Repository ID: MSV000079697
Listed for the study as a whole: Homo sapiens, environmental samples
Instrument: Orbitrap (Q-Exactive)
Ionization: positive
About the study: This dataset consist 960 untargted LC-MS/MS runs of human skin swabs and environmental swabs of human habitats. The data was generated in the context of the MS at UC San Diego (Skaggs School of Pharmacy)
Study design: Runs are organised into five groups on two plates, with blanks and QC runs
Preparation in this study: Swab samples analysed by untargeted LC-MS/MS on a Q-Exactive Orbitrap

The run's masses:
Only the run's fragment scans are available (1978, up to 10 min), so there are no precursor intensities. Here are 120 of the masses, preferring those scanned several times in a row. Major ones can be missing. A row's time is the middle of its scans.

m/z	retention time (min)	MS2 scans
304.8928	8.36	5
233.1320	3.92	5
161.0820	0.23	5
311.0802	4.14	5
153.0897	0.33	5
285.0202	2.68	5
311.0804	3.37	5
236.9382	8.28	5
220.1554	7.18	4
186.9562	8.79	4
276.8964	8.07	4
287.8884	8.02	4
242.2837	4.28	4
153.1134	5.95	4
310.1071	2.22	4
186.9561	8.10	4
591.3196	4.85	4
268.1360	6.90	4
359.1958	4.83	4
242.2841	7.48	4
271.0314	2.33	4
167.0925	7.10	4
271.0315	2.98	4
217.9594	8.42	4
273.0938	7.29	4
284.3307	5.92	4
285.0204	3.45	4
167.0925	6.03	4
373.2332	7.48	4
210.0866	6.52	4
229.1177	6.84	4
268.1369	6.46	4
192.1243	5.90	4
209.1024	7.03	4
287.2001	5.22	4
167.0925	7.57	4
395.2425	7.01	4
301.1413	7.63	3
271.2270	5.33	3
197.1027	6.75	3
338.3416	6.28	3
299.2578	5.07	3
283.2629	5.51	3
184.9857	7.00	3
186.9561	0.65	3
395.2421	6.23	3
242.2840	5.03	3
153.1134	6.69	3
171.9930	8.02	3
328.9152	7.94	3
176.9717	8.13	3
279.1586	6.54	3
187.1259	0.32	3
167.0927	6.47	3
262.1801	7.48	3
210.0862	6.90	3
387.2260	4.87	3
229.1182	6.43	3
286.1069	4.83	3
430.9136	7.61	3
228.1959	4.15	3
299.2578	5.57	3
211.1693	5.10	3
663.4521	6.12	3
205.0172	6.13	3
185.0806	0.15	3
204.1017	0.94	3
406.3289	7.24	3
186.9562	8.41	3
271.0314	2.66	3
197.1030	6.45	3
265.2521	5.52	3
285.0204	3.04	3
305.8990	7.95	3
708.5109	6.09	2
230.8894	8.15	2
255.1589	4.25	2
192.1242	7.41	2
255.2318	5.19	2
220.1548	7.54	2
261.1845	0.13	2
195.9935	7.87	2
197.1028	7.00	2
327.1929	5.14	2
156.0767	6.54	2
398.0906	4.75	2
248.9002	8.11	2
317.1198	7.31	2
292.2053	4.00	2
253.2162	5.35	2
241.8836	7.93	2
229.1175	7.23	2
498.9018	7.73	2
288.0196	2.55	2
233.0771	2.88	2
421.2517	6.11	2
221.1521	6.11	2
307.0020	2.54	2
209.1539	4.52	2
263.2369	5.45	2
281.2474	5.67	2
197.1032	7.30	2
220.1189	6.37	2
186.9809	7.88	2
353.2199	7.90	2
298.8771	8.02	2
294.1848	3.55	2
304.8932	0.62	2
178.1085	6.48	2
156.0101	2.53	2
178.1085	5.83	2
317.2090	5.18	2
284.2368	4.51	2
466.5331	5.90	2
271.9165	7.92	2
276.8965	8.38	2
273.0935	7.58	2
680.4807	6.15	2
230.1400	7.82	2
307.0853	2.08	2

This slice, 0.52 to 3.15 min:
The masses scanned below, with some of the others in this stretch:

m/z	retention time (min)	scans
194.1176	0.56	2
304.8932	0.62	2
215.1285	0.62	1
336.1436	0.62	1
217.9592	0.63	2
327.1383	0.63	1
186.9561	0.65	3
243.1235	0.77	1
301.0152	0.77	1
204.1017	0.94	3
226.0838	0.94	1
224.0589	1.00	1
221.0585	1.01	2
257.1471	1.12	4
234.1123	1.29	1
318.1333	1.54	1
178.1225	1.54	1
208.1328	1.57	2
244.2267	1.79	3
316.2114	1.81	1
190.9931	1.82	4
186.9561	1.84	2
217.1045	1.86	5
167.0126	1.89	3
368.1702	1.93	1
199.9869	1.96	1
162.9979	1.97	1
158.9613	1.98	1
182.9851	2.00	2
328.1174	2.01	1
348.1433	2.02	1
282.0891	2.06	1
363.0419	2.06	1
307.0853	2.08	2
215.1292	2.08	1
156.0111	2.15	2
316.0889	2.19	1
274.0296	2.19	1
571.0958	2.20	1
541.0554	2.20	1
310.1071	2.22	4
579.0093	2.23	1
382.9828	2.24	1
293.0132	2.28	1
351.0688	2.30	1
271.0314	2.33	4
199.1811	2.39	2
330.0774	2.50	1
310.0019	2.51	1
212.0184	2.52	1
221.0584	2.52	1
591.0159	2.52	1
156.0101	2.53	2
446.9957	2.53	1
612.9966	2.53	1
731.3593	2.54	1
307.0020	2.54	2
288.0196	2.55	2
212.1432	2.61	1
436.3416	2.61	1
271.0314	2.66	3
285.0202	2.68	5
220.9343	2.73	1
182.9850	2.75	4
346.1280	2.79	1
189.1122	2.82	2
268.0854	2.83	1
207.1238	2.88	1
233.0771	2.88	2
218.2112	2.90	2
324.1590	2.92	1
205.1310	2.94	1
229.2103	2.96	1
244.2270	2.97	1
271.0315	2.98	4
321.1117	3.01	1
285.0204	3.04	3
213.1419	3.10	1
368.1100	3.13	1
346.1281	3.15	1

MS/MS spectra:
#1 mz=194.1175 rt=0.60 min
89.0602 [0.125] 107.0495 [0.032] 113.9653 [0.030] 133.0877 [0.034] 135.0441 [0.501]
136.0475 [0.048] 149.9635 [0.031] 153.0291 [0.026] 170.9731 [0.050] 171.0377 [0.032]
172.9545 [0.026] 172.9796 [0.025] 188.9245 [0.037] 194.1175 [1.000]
The ion is C11H16NO2+. (p = 0.99).
Annotated peaks: 107.0495 = C7H7O+ loss of C4H9NO; 135.0441 = C8H7O2+ loss of C3H9N; 194.1175 = C11H16NO2+ (precursor)

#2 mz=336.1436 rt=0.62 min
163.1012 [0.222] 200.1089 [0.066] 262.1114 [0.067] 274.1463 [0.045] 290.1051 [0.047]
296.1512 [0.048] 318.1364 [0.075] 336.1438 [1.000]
The ion is C17H22NO6+. A better scan would help confirm this.

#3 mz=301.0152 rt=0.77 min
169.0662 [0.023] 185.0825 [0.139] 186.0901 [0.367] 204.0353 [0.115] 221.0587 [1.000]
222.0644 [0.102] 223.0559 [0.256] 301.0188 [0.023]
Neutral losses: SO3 to 221.0587. Candidate ion formulas, none certain: C10H10ClN4O3S+, score 0.42. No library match.

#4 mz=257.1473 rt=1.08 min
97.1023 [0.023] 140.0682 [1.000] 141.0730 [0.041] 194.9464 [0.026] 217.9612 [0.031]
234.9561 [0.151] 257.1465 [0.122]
The ion is C10H22N2NaO4+. (p = 0.96). Likely class: Carboxylic acids and derivatives.
Annotated peaks: 140.0682 = C5H11NNaO2+; 257.1465 = C10H22N2NaO4+ (precursor)

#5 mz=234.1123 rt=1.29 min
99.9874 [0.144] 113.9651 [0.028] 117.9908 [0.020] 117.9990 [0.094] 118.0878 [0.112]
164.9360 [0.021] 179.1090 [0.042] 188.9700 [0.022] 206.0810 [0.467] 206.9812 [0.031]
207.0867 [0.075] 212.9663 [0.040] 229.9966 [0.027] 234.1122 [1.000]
Ion C13H16NO3+, likely [M+H]+ of C13H15NO3; structure open. (p = 0.72).
Annotated peaks: 206.0810 = C11H12NO3+ loss of C2H4; 234.1122 = C13H16NO3+ (precursor)

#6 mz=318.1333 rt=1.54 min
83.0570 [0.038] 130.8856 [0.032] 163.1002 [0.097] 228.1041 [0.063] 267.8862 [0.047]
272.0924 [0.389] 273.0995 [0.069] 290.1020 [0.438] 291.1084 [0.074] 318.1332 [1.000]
Ion C17H20NO5+, likely [M+H]+ of C17H19NO5; structure open. (p = 0.87).
Annotated peaks: 163.1002 = C10H13NO+•; 272.0924 = C15H14NO4+ loss of C2H6O; 273.0995 = C15H15NO4+•; 290.1020 = C15H16NO5+ loss of C2H4; 318.1332 = C17H20NO5+ (precursor)

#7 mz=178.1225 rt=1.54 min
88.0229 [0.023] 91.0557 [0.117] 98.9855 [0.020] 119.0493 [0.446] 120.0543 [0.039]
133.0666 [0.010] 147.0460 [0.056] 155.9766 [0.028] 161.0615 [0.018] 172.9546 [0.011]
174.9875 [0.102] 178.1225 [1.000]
The ion is C11H16NO+. (p = 1.00).
Annotated peaks: 119.0493 = C8H7O+ loss of C3H9N; 178.1225 = C11H16NO+ (precursor)

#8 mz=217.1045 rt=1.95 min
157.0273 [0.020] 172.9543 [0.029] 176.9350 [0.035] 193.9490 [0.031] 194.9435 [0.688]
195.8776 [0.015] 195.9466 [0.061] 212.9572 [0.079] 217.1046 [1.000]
Reads as inorganic or metal-containing ion. (p = 0.80)

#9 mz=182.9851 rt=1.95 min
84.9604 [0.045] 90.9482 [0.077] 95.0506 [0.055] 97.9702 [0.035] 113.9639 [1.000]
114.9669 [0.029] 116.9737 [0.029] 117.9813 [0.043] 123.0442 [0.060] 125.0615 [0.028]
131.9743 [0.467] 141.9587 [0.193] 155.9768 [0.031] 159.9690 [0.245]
Reads as inorganic or metal-containing ion. (p = 0.80)

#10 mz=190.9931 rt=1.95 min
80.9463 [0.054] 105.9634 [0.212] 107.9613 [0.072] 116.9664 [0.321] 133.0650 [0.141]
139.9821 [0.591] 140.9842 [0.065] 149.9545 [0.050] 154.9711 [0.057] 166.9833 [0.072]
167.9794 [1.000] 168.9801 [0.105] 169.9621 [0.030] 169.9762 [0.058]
Reads as inorganic or metal-containing ion. (p = 0.80)

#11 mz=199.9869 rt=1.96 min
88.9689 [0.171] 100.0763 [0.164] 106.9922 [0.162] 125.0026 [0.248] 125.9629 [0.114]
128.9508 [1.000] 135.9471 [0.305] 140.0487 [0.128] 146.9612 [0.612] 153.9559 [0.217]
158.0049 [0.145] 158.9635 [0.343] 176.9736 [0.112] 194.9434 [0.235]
Reads as inorganic or metal-containing ion. (p = 0.80)

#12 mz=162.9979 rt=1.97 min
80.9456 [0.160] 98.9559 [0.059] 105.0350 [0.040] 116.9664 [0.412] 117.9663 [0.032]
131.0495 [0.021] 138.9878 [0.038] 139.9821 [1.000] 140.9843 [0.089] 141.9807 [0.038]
Reads as inorganic or metal-containing ion. (p = 0.80)

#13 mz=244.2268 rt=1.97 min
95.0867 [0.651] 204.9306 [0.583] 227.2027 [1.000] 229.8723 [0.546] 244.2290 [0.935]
Best ion formula, uncertain: C14H30NO2+.

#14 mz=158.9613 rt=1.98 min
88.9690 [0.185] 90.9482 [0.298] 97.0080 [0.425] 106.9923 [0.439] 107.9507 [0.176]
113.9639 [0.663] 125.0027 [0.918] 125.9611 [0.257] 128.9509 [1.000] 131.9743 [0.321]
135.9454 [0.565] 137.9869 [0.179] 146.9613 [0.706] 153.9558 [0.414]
Reads as salt cluster ion. (p = 0.80)

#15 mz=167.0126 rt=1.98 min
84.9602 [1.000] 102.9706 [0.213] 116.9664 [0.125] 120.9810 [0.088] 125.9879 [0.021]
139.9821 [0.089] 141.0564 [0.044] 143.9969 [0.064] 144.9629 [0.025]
Reads as inorganic or metal-containing ion. (p = 0.80)

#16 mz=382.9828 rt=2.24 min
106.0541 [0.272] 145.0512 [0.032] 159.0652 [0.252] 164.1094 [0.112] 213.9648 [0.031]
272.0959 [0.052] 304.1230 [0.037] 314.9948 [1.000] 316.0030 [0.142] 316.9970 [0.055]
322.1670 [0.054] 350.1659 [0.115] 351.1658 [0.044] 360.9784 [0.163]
Reads as metal adduct ion. (p = 0.66)

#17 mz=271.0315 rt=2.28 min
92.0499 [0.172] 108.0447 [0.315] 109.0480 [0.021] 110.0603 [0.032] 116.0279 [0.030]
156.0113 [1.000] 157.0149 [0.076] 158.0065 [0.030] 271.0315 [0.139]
[M+H]+, C9H10N4O2S2, Cc1nnc(NS(=O)(=O)c2ccc(N)cc2)s1, sulfamethizole [level 2]. Compound class: Benzenoids / Benzene and substituted derivatives.
Annotated peaks: 92.0499 = C6H6N+; 108.0447 = C6H6NO+; 116.0279 = C3H6N3S+; 156.0113 = C6H6NO2S+; 271.0315 = C9H11N4O2S2+ (precursor)

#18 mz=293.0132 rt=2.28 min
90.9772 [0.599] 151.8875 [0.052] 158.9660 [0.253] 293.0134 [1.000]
Comes out with scan 17, and together they fit one molecule, C9H10N4O2S2, as [M+H]+ there and [M+Na]+ here. That would make the ion C9H10N4NaO2S2+.

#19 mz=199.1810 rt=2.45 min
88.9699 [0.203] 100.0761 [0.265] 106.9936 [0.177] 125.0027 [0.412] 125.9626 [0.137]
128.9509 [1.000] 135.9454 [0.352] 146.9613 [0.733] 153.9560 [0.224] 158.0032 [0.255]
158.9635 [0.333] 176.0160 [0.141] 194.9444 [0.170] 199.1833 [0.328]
Best ion formula, uncertain: C11H23N2O+. This spectrum alone may not be enough to confirm it. Much of the strong signal is not assigned to this ion.

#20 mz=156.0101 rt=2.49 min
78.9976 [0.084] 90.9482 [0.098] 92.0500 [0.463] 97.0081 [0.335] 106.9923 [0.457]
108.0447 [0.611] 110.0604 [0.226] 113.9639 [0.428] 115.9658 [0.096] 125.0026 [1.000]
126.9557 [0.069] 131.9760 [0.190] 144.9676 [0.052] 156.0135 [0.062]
Neutral losses: C3H6 to 113.9639. Small ions: 108.0447 C6H6NO+, 92.0500 C6H6N+. No formula scored well. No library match.

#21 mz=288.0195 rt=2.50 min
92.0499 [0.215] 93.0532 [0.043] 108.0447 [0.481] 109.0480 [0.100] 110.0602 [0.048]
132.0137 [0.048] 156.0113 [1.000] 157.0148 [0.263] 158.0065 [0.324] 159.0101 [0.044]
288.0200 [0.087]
[M+H]+ of C10H10ClN3O3S; best candidate, uncertain: Cc1onc(NS(=O)(=O)c2ccc(N)cc2)c1Cl. (p = 0.67).
Annotated peaks: 92.0499 = C6H6N+; 108.0447 = C6H6NO+; 110.0602 = C6H8NO+; 156.0113 = C6H6NO2S+; 288.0200 = C10H11ClN3O3S+ (precursor)
Ranked candidates for C10H10ClN3O3S [M+H]+: Cc1onc(NS(=O)(=O)c2ccc(N)cc2)c1Cl, p=0.67; not listed, p=0.33

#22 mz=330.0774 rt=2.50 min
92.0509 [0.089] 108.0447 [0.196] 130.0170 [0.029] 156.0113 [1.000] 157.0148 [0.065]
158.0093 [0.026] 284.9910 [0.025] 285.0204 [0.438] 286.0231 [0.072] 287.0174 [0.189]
Neutral losses: C2H7N to 285.0204. Small ions: 108.0447 C6H6NO+. No formula scored well. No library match.

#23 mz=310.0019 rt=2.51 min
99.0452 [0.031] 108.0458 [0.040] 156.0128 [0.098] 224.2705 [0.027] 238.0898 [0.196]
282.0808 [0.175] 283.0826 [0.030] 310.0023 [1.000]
Elutes with scan 21, and together they fit one molecule, C10H10ClN3O3S, as [M+H]+ there and [M+Na]+ here. That would make the ion C10H10ClN3NaO3S+.

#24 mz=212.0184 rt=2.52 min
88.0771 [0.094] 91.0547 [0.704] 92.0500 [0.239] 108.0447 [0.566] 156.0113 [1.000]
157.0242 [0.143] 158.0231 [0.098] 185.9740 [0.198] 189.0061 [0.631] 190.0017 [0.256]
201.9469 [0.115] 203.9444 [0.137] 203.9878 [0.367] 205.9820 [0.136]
Probably not a sample metabolite as such: iron adduct ion, FeC8H14NS+. (p = 0.88)

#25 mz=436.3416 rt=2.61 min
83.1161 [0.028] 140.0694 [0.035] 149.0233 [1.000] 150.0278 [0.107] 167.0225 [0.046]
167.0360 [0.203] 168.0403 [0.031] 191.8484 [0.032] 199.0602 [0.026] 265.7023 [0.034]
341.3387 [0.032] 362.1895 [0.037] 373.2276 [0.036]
Best ion formula, uncertain: C26H46NO4+. A better scan would help confirm this. (p = 0.70).
Annotated peaks: 149.0233 = C8H5O3+

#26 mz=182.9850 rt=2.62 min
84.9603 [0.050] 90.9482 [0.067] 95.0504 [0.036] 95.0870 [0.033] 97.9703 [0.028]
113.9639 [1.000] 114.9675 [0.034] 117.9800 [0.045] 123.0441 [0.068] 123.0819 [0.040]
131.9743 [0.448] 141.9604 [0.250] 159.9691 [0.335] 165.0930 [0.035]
Reads as inorganic or metal-containing ion. (p = 0.80)

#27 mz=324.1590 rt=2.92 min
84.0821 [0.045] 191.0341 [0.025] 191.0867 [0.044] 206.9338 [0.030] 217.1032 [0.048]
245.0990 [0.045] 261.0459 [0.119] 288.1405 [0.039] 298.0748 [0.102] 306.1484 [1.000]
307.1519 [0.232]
Neutral losses: H2O to 306.1484. Candidate ion formulas, none certain: C20H22NO3+, score 0.87. Top candidate: [M+H]+ of C20H21NO3. Assuming C20H22NO3+: peaks explained: 306.1484 C20H20NO2+, 191.0867 C15H11+. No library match.

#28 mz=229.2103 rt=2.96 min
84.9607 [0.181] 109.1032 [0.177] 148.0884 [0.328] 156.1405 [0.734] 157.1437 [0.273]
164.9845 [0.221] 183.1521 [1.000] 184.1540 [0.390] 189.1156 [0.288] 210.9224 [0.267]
Best ion formula, uncertain: C12H26N3O+. The selected precursor is its M+1 isotope peak.

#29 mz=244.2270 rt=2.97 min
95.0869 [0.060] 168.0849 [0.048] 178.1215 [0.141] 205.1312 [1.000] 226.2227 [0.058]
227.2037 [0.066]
Best ion formula, uncertain: C14H30NO2+. Much of the strong signal is not assigned to this ion.

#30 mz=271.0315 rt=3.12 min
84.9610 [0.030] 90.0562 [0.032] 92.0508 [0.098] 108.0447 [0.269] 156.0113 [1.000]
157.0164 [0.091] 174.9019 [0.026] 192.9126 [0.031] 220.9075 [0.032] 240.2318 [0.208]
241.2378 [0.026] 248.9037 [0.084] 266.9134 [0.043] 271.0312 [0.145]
Likely sulfamethizole, Cc1nnc(NS(=O)(=O)c2ccc(N)cc2)s1 (C9H10N4O2S2, [M+H]+). (p = 0.73). Likely class: Benzene and substituted derivatives. A better scan would help confirm this.
Annotated peaks: 108.0447 = C6H6NO+; 156.0113 = C6H6NO2S+; 271.0312 = C9H11N4O2S2+ (precursor)
Ranked candidates for C9H10N4O2S2 [M+H]+: sulfamethizole, Cc1nnc(NS(=O)(=O)c2ccc(N)cc2)s1, p=0.73; Cc1nsc(NS(=O)(=O)c2ccc(N)cc2)n1, p=0.06; not listed, p=0.21

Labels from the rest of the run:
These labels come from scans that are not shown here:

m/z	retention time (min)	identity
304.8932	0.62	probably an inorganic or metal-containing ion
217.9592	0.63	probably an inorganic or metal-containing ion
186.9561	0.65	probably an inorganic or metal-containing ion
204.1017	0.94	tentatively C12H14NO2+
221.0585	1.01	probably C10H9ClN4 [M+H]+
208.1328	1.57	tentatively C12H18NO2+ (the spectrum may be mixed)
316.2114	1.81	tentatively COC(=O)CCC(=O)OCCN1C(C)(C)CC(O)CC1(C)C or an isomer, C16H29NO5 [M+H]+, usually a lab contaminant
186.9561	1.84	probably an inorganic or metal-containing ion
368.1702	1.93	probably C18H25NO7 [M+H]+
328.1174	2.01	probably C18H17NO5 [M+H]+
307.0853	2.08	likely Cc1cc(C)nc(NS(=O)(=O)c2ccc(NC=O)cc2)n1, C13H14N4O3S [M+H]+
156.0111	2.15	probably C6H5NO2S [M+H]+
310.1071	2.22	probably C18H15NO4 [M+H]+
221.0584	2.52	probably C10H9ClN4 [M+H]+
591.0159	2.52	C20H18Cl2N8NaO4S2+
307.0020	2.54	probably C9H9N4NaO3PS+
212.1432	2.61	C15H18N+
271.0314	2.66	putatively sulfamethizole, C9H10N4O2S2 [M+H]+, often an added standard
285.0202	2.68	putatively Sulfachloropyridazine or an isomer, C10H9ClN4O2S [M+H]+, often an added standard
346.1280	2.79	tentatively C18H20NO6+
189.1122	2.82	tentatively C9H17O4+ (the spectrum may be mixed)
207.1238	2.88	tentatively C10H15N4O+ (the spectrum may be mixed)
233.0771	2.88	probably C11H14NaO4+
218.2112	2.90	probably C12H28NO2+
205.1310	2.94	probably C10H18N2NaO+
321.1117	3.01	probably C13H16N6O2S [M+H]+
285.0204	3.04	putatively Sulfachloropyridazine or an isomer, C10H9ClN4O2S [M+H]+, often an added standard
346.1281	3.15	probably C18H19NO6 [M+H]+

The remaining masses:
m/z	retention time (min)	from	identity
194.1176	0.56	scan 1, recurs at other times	C11H16NO2+ (perhaps background, or a peak's tail)
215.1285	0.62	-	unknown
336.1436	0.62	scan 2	probably C17H22NO6+
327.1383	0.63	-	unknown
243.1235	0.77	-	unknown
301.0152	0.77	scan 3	unknown
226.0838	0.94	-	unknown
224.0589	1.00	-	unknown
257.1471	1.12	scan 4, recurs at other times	C10H22N2NaO4+ (perhaps background, or a peak's tail)
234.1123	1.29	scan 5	probably C13H15NO3 [M+H]+
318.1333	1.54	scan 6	probably C17H19NO5 [M+H]+
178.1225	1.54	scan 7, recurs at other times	C11H16NO+ (perhaps background, or a peak's tail)
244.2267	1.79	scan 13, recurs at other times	tentatively C14H30NO2+ (perhaps background, or a peak's tail)
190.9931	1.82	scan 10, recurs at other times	probably an inorganic or metal-containing ion (perhaps background, or a peak's tail)
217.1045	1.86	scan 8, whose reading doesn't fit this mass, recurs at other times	unknown (perhaps background, or a peak's tail)
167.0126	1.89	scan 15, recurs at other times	probably an inorganic or metal-containing ion (perhaps background, or a peak's tail)
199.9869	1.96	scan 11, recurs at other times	probably an inorganic or metal-containing ion (perhaps background, or a peak's tail)
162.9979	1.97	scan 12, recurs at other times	probably an inorganic or metal-containing ion (perhaps background, or a peak's tail)
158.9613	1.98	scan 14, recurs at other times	probably a salt cluster ion (perhaps background, or a peak's tail)
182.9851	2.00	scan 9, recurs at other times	probably an inorganic or metal-containing ion (perhaps background, or a peak's tail)
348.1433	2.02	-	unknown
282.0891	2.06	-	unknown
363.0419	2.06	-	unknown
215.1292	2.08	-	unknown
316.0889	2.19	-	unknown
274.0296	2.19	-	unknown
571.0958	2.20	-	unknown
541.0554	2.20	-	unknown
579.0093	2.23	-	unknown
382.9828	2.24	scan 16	probably a metal adduct ion
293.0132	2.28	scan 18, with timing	probably [M+Na]+ of the molecule that gives 271.0314 (putatively sulfamethizole), often an added standard
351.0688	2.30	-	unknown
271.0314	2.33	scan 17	putatively sulfamethizole, C9H10N4O2S2 [M+H]+, often an added standard
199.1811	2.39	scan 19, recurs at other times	tentatively C11H23N2O+ (the spectrum may be mixed) (perhaps background, or a peak's tail)
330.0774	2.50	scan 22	unknown
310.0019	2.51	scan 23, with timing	probably [M+Na]+ of the molecule that gives 288.0196 (tentatively Cc1onc(NS(=O)(=O)c2ccc(N)cc2)c1Cl), often an added standard
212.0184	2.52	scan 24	probably an iron adduct ion
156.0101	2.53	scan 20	unknown
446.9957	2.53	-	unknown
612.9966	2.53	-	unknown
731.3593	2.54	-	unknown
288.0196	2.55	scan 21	tentatively Cc1onc(NS(=O)(=O)c2ccc(N)cc2)c1Cl, C10H10ClN3O3S [M+H]+, often an added standard
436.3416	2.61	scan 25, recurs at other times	tentatively C26H46NO4+ (perhaps background, or a peak's tail)
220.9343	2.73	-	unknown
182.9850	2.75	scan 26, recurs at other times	probably an inorganic or metal-containing ion (perhaps background, or a peak's tail)
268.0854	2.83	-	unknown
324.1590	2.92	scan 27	unknown
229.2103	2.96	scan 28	perhaps an isotope peak of C12H26N3O+
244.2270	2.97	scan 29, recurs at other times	tentatively C14H30NO2+ (the spectrum may be mixed) (perhaps background, or a peak's tail)
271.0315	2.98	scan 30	likely sulfamethizole, C9H10N4O2S2 [M+H]+, often an added standard
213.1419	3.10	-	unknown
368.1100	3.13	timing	probably [M+Na]+ of the molecule that gives 346.1281 (C18H19NO6)

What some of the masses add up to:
- At 2.33 min, 2 masses probably come from one molecule, putatively sulfamethizole (C9H10N4O2S2), often an added standard: 271.0314 [M+H]+ and 293.0132 [M+Na]+.
- At 2.55 min, 2 masses probably come from one molecule, tentatively Cc1onc(NS(=O)(=O)c2ccc(N)cc2)c1Cl (C10H10ClN3O3S), often an added standard: 288.0196 [M+H]+ and 310.0019 [M+Na]+.
- At 3.15 min, 2 masses probably come from one molecule, C18H19NO6: 346.1281 [M+H]+ and 368.1100 [M+Na]+.